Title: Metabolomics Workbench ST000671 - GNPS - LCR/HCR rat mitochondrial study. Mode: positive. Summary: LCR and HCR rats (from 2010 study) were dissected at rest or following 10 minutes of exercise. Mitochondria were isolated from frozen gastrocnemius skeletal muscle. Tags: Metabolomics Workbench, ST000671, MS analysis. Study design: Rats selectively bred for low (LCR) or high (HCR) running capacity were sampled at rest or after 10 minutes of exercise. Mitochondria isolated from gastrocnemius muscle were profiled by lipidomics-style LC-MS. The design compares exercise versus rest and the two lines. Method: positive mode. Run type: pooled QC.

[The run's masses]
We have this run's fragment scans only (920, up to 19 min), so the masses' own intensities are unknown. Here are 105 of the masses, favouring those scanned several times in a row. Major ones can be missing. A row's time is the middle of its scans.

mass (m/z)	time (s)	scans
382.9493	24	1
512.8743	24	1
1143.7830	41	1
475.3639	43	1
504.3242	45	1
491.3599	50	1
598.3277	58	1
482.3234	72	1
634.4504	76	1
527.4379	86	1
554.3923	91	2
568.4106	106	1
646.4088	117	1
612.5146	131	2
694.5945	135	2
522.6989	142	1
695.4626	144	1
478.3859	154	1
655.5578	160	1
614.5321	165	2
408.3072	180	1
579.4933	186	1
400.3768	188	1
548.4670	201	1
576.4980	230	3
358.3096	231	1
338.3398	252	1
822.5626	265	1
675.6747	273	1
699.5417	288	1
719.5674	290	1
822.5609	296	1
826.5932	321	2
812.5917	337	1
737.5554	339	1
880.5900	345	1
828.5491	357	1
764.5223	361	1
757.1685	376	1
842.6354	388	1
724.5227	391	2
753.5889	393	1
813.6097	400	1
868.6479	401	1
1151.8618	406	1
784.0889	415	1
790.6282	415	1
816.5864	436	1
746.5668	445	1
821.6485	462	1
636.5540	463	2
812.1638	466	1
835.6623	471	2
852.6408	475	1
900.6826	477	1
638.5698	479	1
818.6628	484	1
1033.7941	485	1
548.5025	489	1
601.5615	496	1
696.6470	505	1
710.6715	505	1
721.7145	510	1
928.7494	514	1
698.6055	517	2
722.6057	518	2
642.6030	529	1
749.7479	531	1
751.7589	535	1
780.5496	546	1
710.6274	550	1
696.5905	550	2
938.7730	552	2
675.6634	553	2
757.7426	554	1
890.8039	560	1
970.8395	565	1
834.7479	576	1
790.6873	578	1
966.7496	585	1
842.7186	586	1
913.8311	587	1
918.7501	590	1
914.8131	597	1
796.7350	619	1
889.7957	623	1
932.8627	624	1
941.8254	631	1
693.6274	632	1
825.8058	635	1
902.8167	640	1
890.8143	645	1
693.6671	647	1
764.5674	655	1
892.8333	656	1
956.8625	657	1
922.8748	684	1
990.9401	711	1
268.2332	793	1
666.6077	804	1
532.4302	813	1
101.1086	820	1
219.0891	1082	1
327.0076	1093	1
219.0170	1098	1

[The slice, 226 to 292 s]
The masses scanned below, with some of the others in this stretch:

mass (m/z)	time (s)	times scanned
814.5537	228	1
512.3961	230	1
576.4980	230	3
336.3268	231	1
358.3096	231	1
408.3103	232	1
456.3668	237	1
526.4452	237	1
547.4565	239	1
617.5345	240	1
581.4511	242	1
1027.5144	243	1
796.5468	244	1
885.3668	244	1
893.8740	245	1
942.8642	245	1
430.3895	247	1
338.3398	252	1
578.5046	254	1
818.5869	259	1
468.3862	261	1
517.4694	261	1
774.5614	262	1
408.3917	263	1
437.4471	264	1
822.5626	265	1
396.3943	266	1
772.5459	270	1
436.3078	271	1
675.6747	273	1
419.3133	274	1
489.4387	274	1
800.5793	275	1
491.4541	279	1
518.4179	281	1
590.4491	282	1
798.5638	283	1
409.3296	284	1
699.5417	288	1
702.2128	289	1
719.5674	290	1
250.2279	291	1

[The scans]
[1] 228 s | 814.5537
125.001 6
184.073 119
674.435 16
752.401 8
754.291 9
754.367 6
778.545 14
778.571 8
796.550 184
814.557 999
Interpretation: Tentative composition C44H81NO10P+.
Peak assignments: 814.557 C44H81NO10P+ precursor; 796.550 C44H79NO9P+ (loss of H2O); 674.435 C35H65NO9P+; 184.073 C5H15NO4P+

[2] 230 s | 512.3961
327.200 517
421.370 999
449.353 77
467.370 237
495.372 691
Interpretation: Mass differences fit NH3 to 495.372. Tentative formulas, best first: C35H50N3+ 0.12.

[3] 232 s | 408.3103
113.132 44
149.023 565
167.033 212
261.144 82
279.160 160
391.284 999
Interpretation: Ion C24H42NO4+, likely [M+NH4]+ of C24H38O4; structure open.
Peak assignments: 391.284 C24H39O4+ (loss of NH3); 279.160 C16H23O4+; 167.033 C8H7O4+; 149.023 C8H5O3+; 113.132 C8H17+

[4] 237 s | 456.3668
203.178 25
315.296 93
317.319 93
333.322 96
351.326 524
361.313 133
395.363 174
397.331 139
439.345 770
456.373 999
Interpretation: Tentative formulas, best first: C26H50NO5+ 0.68. Assuming C26H50NO5+: fragment formulas: 439.345 C26H47O5+, 397.331 C24H45O4+, 351.326 C23H43O2+, 317.319 C23H41+.

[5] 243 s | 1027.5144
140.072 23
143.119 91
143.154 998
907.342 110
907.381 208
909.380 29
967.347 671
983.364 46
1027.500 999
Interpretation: Low-mass fragments fit 143.154 C8H19N2+, 143.119 C7H15N2O+.

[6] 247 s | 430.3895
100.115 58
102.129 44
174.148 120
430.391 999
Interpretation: Tentative composition C25H52NO4+.
Peak assignments: 430.391 C25H52NO4+ precursor; 174.148 C9H20NO2+; 102.129 C6H16N+

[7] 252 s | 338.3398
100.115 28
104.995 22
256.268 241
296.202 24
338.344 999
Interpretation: Tentative composition C22H44NO+.

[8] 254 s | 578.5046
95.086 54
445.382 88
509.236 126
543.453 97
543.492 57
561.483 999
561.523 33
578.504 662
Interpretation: Mass differences fit NH3 to 561.483. Low-mass fragments fit 95.086 C7H11+.

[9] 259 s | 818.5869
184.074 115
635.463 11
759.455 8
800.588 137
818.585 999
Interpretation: Tentative composition C44H85NO10P+. This scan alone may not settle the call.

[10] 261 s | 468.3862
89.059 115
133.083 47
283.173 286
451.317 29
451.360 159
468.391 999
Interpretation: Ion C24H54NO7+, likely [M+NH4]+ of C24H50O7; structure open.
Peak assignments: 468.391 C24H54NO7+ precursor; 451.360 C24H51O7+ (loss of NH3); 283.173 C12H27O7+
Chance of each structure for C24H50O7 [M+NH4]+: Hexaethylene glycol monododecyl ether, CCCCCCCCCCCCOCCOCCOCCOCCOCCOCCO 0.45; CCCCCCCCCCC(C)OCCOCCOCCOCCOCCOCCO (in silico) 0.04; CCCCCCCC(CCCC)OCCOCCOCCOCCOCCOCCO 0.03; not listed 0.48

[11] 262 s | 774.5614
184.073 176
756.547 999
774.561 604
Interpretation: Tentative composition C42H81NO9P+. This scan alone may not settle the call.

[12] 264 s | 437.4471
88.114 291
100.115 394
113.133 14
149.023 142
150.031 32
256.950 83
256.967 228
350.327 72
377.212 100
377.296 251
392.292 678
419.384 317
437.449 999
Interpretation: Tentative composition C28H57N2O+. This scan alone may not settle the call.

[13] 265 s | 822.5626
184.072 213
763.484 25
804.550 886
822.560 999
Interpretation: Likely the lipid PC 38:6;O (C46H80NO9P, [M+H]+).
Peak assignments: 822.560 C46H81NO9P+ precursor; 804.550 C46H79NO8P+ (loss of H2O)

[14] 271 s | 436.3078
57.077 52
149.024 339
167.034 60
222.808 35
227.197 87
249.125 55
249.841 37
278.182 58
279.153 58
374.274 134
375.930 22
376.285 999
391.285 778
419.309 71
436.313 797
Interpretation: Tentative formulas, best first: C25H42NO5+ 0.09.

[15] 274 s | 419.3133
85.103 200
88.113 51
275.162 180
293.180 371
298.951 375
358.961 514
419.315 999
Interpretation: Tentative composition C26H43O4+. This scan alone may not settle the call. Much of the strong signal is not assigned to this ion.

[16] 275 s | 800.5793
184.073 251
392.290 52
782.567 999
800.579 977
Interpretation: Tentative composition C44H83NO9P+. This ion alone may not settle the call.
Peak assignments: 800.579 C44H83NO9P+ precursor; 782.567 C44H81NO8P+ (loss of H2O); 184.073 C5H15NO4P+

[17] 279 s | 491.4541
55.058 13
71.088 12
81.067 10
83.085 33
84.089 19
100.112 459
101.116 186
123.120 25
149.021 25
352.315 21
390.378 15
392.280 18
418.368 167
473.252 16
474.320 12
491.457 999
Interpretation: Low-mass fragments fit 100.112 C6H14N+, 83.085 C6H11+.

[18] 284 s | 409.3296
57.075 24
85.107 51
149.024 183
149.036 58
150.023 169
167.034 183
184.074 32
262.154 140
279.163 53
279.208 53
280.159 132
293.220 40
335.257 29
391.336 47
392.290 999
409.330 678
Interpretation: Tentative formulas, best first: C25H45O4+ 0.56. The first would be C25H44O4 as [M+H]+.

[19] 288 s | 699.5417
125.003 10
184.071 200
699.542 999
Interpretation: Tentative composition C39H76N2O6P+. This scan alone may not settle the call.

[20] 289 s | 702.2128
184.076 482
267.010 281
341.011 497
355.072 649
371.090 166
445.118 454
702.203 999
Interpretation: Likely siloxane background ion. This scan alone may not settle the call.

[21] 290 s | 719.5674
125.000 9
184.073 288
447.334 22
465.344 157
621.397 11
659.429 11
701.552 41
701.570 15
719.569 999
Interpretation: Ion C39H80N2O7P+, likely [M+H]+ of C39H79N2O7P; structure open.
Peak assignments: 719.569 C39H80N2O7P+ precursor; 465.344 C23H50N2O5P+; 184.073 C5H15NO4P+

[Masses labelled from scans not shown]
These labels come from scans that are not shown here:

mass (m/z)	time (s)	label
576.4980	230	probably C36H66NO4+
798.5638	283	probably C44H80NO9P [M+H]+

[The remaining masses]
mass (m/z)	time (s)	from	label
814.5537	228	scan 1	tentatively C44H81NO10P+
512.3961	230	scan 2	unknown
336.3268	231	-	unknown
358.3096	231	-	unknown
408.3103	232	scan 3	probably C24H38O4 [M+NH4]+
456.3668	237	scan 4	unknown
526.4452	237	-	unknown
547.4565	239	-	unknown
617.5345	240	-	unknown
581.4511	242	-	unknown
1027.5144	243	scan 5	unknown
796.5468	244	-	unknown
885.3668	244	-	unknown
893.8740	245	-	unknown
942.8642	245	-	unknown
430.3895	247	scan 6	tentatively C25H52NO4+
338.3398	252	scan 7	tentatively C22H44NO+
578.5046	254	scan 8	unknown
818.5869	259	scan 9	tentatively C44H85NO10P+
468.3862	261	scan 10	probably C24H50O7 [M+NH4]+
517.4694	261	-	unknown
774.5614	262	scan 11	tentatively C42H81NO9P+
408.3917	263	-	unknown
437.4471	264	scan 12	tentatively C28H57N2O+
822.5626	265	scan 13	likely PC 38:6;O, C46H80NO9P [M+H]+
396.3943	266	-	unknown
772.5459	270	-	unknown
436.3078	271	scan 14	unknown
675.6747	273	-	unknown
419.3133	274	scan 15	tentatively C26H43O4+ (the spectrum may be mixed)
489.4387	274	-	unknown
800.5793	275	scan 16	tentatively C44H83NO9P+
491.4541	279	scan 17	unknown
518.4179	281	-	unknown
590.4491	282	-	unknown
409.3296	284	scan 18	unknown
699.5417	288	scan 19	tentatively C39H76N2O6P+
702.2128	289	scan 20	probably a siloxane background ion
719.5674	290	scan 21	probably C39H79N2O7P [M+H]+
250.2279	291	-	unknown